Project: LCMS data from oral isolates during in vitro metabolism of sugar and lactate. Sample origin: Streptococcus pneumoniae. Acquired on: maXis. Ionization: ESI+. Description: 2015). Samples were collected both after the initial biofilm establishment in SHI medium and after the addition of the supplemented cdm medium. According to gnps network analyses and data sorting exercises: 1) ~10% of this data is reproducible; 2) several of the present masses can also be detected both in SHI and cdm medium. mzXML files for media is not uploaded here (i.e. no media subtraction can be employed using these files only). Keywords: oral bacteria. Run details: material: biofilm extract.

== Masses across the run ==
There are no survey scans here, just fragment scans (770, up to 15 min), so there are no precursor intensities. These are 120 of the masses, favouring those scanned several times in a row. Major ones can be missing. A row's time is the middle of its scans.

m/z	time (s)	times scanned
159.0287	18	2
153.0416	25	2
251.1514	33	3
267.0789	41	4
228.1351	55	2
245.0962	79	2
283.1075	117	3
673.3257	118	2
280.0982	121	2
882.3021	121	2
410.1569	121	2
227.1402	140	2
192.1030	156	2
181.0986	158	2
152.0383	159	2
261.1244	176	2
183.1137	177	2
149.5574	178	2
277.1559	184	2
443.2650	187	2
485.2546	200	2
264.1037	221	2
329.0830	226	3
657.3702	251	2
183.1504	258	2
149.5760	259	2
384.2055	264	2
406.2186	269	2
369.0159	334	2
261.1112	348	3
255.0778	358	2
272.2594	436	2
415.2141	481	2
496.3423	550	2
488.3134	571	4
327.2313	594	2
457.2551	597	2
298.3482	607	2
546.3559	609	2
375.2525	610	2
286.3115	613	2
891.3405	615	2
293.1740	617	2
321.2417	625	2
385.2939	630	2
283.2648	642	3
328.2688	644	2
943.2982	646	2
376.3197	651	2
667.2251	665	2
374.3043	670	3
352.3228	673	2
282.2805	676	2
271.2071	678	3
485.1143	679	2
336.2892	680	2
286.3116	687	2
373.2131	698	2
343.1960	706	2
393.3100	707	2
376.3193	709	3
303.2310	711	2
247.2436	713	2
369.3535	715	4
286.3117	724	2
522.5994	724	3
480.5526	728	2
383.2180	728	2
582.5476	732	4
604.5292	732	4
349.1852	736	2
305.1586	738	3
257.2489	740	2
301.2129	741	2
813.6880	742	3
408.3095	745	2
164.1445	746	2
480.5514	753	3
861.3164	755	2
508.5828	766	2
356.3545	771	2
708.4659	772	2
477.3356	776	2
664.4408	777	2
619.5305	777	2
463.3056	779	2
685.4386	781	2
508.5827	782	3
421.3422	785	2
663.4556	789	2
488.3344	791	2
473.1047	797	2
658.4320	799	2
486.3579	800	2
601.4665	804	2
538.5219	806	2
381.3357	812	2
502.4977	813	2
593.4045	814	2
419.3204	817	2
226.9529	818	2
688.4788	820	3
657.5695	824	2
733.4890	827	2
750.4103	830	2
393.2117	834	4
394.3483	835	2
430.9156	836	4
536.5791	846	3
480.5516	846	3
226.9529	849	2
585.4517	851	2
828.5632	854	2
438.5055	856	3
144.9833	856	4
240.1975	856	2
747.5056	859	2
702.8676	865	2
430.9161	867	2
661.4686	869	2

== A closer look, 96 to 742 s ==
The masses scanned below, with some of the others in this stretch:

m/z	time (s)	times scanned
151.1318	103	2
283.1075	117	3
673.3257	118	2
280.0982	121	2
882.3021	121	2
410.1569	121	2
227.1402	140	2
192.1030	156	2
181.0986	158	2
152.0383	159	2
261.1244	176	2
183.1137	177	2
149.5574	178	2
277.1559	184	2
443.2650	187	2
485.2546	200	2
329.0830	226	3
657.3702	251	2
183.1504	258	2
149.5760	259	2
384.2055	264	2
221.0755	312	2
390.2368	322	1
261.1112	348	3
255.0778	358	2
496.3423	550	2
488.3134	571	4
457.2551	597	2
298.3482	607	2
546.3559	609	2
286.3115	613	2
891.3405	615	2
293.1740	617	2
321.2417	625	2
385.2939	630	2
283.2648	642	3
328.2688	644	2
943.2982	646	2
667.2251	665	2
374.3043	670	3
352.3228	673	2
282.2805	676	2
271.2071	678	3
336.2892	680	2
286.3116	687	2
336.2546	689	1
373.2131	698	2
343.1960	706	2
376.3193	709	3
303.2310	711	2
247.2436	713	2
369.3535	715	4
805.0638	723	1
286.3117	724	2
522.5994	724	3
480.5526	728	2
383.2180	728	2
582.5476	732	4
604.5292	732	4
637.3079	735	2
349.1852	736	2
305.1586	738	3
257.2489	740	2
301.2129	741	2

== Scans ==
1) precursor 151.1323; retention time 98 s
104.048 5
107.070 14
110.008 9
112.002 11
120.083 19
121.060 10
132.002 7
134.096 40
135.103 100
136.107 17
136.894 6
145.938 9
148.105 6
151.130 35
By mass alone: 107.070 C4H11O3+.

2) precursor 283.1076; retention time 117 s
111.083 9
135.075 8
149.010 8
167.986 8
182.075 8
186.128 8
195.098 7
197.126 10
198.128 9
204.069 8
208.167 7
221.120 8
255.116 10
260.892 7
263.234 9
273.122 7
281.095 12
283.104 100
Ion formula C14H16N2NaO3+; adduct and structure open. This ion alone may not settle the call.

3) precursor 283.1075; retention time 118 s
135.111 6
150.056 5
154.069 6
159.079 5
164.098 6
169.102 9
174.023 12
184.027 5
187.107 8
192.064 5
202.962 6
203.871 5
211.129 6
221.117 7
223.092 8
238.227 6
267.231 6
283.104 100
Ion formula C14H16N2NaO3+; adduct and structure open. This ion alone may not settle the call.

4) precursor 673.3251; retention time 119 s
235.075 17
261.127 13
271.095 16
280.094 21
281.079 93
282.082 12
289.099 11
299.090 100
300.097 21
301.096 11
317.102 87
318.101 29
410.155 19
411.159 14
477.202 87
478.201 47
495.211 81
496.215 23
Unknown.

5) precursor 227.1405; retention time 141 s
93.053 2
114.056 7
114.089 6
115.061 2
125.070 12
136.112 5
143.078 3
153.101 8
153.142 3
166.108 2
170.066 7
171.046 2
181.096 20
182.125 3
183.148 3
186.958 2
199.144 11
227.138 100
Ion C11H19N2O3+, likely [M+H]+ of C11H18N2O3; structure open.
Annotated peaks:
- 93.053 = C3H9O3+ (C8H10N2 lost)
- 114.056 = C5H8NO2+ (C6H11NO lost)
- 125.070 = C6H9N2O+ (C5H10O2 lost)
- 136.112 = C9H14N+ (C2H5NO3 lost)
- 153.101 = C8H13N2O+ (C3H6O2 lost)
- 181.096 = C9H13N2O2+ (C2H6O lost)
- 183.148 = C10H19N2O+ (CO2 lost)
- 199.144 = C10H19N2O2+ (CO lost)
- 227.138 = precursor

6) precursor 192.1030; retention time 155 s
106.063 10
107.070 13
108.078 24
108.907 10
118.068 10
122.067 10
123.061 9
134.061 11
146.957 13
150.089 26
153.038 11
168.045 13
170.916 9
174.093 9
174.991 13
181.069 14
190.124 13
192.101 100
Best ion formula, uncertain: C11H14NO2+.

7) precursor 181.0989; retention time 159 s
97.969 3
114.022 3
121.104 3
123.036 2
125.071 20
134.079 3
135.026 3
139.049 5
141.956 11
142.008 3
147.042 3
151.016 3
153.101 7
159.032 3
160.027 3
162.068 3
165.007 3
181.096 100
Best ion formula, uncertain: C9H13N2O2+. This scan alone may not settle the call.

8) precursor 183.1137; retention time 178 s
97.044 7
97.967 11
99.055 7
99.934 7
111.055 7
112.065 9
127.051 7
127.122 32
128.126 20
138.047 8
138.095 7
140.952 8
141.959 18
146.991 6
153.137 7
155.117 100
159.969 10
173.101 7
Best ion formula, uncertain: C9H15N2O2+.
Annotated peaks:
- 99.055 = C4H7N2O+ (C5H8O lost)
- 111.055 = C5H7N2O+ (C4H8O lost)
- 127.051 = C5H7N2O2+ (C4H8 lost)
- 127.122 = C7H15N2+ (C2O2 lost)
- 155.117 = C8H15N2O+ (CO lost)
Structure candidates for C9H14N2O2 [M+H]+, most likely first:
- 3-cyano-N-formyl-5-methylhexanamide, CC(C)CC(C#N)CC(=O)NC=O 0.14
- Brevibactin C, CC(C)C=C1NC(=O)C(C)NC1=O 0.05
- Cyclo(dehydroala-Leu), C=C1NC(=O)C(CC(C)C)NC1=O 0.04
- something else 0.77

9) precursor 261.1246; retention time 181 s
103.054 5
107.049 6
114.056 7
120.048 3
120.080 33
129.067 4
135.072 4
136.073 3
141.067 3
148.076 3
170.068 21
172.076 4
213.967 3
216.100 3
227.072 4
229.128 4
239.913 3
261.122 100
Ion C14H17N2O3+, likely [M+H]+ of C14H16N2O3; structure open.
Annotated peaks:
- 103.054 = C8H7+ (C6H10N2O3 lost)
- 107.049 = C7H7O+ (C7H10N2O2 lost)
- 114.056 = C5H8NO2+ (C9H9NO lost)
- 120.080 = C8H10N+ (C6H7NO3 lost)
- 129.067 = C5H9N2O2+ (C9H8O lost)
- 141.067 = C6H9N2O2+ (C8H8O lost)
- 148.076 = C9H10NO+ (C5H7NO2 lost)
- 172.076 = C11H10NO+ (C3H7NO2 lost)
- 216.100 = C13H14NO2+ (CH3NO lost)
- 261.122 = precursor
Structure candidates for C14H16N2O3 [M+H]+, most likely first:
- cyclo(Phe-4-Hyp), O=C1C(Cc2ccccc2)N=C(O)C2CC(O)CN12 0.14
- something else 0.86

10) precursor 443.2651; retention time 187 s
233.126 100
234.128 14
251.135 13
Ion formula C22H36N4NaO4+; adduct and structure open.
Annotated peaks:
- 251.135 = C11H20N2NaO3+ (C11H16N2O lost)

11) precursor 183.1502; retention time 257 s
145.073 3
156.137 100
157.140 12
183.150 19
Ion C10H19N2O+, likely [M+H]+ of C10H18N2O; structure open. This scan alone may not settle the call.
Annotated peaks:
- 156.137 = C9H18NO+ (HCN lost)
- 183.150 = precursor

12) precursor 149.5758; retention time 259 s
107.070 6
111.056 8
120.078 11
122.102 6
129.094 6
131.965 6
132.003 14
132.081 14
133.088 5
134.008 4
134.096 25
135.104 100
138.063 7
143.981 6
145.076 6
Unknown.

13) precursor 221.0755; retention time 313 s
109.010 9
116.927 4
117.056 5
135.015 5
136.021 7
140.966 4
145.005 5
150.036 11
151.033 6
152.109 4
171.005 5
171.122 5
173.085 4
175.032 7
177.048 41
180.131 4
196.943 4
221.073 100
[M+H]+ of C11H12N2OS, probably 2-(4-Morpholinyl)benzothiazole, c1ccc2sc(N3CCOCC3)nc2c1.
Annotated peaks:
- 109.010 = C6H5S+ (C5H8N2O lost)
- 136.021 = C7H6NS+ (*c1nc2ccccc2s1)
- 150.036 = C8H8NS+ (C3H5NO lost)
- 151.033 = C7H7N2S+ (C4H6O lost)
- 175.032 = C9H7N2S+ (C2H6O lost)
- 177.048 = C9H9N2S+ (C2H4O lost)
- 221.073 = precursor
Structure candidates for C11H12N2OS [M+H]+, most likely first:
- 2-(4-Morpholinyl)benzothiazole, c1ccc2sc(N3CCOCC3)nc2c1 0.79
- 4-(1,2-benzothiazol-3-yl)morpholine, c1ccc2c(N3CCOCC3)nsc2c1 0.04
- something else 0.17

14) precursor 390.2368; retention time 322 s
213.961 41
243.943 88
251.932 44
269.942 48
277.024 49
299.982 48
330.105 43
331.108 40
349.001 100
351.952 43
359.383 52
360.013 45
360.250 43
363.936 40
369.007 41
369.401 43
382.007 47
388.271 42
Best ion formula, uncertain: C21H32N3O4+. This scan alone may not settle the call. Much of the strong signal is not assigned to this ion.

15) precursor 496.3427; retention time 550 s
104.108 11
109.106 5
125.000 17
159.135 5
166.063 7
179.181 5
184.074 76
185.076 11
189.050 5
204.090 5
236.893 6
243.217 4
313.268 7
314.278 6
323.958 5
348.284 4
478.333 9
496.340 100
Fragments are those of a lysophosphatidylcholine. Mass fits LPC 16:0, C24H50NO7P, as [M+H]+. The spectrum gives chain length, not branching or attachment site.
Annotated peaks:
- 104.108 = C5H14NO+
- 125.000 = C2H6O4P+
- 179.181 = C13H23+
- 189.050 = C4H14O6P+
- 478.333 = C24H49NO6P+ (H2O lost)
- 496.340 = precursor

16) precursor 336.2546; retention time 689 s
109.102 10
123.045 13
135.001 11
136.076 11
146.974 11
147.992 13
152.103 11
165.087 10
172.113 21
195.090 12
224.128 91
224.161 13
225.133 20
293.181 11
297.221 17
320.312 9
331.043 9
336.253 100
Best ion formula, uncertain: C20H34NO3+.
Annotated peaks:
- 109.102 = C8H13+
- 123.045 = C7H7O2+
- 136.076 = C8H10NO+
- 172.113 = C12H14N+
- 224.128 = C12H18NO3+ (C8H16 lost)
- 336.253 = precursor

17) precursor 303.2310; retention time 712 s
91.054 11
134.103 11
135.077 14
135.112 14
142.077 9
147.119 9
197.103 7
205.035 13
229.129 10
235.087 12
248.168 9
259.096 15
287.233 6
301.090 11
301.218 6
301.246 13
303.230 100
Best ion formula, uncertain: C20H31O2+. This scan alone may not settle the call.

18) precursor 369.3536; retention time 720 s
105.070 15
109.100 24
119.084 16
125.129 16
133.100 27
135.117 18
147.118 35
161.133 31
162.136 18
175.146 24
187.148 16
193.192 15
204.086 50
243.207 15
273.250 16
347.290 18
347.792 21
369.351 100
Best ion formula, uncertain: C27H45+.

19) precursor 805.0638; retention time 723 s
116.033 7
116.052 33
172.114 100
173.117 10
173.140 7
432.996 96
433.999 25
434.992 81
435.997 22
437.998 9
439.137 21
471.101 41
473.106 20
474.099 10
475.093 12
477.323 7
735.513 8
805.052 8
By mass alone: 116.033 C4H6NO3+.

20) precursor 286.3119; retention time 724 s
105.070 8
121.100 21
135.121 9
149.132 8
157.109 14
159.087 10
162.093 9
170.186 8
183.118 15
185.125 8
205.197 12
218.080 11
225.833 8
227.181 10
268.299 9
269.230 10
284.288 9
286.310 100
Best ion formula, uncertain: C18H40NO+. This scan alone may not settle the call.

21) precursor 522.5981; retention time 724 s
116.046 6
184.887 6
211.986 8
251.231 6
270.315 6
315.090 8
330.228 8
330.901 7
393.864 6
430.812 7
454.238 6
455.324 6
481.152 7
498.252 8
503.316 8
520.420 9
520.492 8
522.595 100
Best ion formula, uncertain: C36H76N+.

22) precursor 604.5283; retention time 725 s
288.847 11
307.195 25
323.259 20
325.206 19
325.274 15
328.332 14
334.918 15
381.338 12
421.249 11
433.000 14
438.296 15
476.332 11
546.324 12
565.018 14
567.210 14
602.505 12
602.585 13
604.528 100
Ion formula C36H71NNaO4+; adduct and structure open. This ion alone may not settle the call.

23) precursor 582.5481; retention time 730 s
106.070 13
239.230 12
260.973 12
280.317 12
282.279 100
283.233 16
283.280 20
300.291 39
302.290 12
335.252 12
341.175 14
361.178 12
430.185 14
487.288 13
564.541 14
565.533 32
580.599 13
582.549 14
Best ion formula, uncertain: C36H72NO4+. Much of the strong signal is not assigned to this ion.

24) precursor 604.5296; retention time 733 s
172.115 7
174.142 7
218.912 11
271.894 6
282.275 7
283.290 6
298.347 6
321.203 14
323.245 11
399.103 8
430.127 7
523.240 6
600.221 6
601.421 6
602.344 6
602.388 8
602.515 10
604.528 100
Ion formula C36H71NNaO4+; adduct and structure open. This ion alone may not settle the call.

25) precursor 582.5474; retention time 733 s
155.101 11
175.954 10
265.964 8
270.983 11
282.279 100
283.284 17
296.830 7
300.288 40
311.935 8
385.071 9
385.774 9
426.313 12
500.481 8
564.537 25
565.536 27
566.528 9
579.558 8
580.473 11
Likely the lipid Cer 36:1;O3 (C36H71NO4, [M+H]+).
Annotated peaks:
- 282.279 = C18H36NO+
- 300.288 = C18H38NO2+
- 500.481 = C34H62NO+
- 564.537 = C36H70NO3+ (H2O lost)

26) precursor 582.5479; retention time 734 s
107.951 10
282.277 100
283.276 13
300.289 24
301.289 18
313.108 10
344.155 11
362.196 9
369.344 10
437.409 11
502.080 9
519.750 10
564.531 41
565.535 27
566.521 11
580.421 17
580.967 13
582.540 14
Likely the lipid Cer 36:1;O3 (C36H71NO4, [M+H]+).
Annotated peaks:
- 282.277 = C18H36NO+
- 300.289 = C18H38NO2+
- 301.289 = C22H37+
- 564.531 = C36H70NO3+ (H2O lost)
- 582.540 = precursor

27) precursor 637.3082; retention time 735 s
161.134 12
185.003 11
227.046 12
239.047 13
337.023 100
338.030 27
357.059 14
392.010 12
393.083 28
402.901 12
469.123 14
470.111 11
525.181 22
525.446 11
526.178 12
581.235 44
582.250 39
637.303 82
Ion C33H51O8P2+, likely [M+H]+ of C33H50O8P2; structure open. This scan alone may not settle the call.
Annotated peaks:
- 227.046 = C10H12O4P+
- 393.083 = C15H23O8P2+
- 525.181 = C25H35O8P2+ (C8H16 lost)
- 581.235 = C29H43O8P2+ (C4H8 lost)
- 637.303 = precursor
Structure candidates for C33H50O8P2 [M+H]+, most likely first:
- CC(C)(C)c1ccc(OP2(=O)OCC3(CO2)COP(=O)(Oc2ccc(C(C)(C)C)cc2C(C)(C)C)OC3)c(C(C)(C)C)c1 0.35
- something else 0.65

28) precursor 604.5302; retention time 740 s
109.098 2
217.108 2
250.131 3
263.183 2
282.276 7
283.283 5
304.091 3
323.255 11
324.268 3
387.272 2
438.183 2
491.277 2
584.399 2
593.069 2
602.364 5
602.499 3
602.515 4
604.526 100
Appears at about the same time as scan 25, and together they fit one molecule, C36H71NO4, as [M+H]+ there and [M+Na]+ here. That would make the ion C36H71NNaO4+.

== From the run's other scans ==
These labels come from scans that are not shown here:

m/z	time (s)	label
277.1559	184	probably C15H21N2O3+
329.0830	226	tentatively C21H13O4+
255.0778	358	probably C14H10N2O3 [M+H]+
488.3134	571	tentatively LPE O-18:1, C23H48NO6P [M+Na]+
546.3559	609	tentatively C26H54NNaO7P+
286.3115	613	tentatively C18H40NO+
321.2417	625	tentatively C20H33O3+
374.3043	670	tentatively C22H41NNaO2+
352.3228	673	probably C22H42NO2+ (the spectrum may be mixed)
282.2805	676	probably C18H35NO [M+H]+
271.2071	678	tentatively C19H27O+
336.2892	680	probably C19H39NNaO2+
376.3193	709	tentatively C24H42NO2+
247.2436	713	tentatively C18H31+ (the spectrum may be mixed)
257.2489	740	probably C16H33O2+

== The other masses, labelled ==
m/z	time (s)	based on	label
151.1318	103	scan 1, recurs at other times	unknown (perhaps background, or a peak's tail)
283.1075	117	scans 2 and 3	probably C14H16N2NaO3+
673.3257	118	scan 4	unknown
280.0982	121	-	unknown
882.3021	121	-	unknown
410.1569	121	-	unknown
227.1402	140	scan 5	probably C11H18N2O3 [M+H]+
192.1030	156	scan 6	tentatively C11H14NO2+
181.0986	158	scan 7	tentatively C9H13N2O2+
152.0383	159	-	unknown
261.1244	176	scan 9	probably C14H16N2O3 [M+H]+
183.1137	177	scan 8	tentatively C9H15N2O2+
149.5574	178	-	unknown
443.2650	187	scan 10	C22H36N4NaO4+
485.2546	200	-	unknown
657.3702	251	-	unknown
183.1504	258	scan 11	probably C10H18N2O [M+H]+
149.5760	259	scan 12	unknown
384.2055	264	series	likely an ethoxylated polymer, one of a series 44.026 Da apart in neutral mass
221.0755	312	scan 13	likely 2-(4-Morpholinyl)benzothiazole, C11H12N2OS [M+H]+, usually a lab contaminant
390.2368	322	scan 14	tentatively C21H32N3O4+ (the spectrum may be mixed)
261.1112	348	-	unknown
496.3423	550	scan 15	LPC 16:0, C24H50NO7P [M+H]+
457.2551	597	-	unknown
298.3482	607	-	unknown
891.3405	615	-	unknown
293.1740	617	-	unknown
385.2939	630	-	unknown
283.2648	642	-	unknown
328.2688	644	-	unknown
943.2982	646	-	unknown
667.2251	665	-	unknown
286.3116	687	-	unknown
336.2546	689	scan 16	tentatively C20H34NO3+
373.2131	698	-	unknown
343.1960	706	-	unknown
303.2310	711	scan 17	tentatively C20H31O2+
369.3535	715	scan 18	tentatively C27H45+
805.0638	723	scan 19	unknown
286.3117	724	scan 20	tentatively C18H40NO+
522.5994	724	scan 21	tentatively C36H76N+
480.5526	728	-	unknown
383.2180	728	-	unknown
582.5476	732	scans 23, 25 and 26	likely Cer 36:1;O3, C36H71NO4 [M+H]+
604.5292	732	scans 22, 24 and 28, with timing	probably [M+Na]+ of the molecule that gives 582.5476 (likely Cer 36:1;O3)
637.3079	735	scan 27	probably C33H50O8P2 [M+H]+
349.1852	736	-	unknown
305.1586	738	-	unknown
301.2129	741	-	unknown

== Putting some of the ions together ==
- At 732 s, 2 masses probably come from one molecule, likely Cer 36:1;O3 (C36H71NO4): 582.5476 [M+H]+ and 604.5292 [M+Na]+.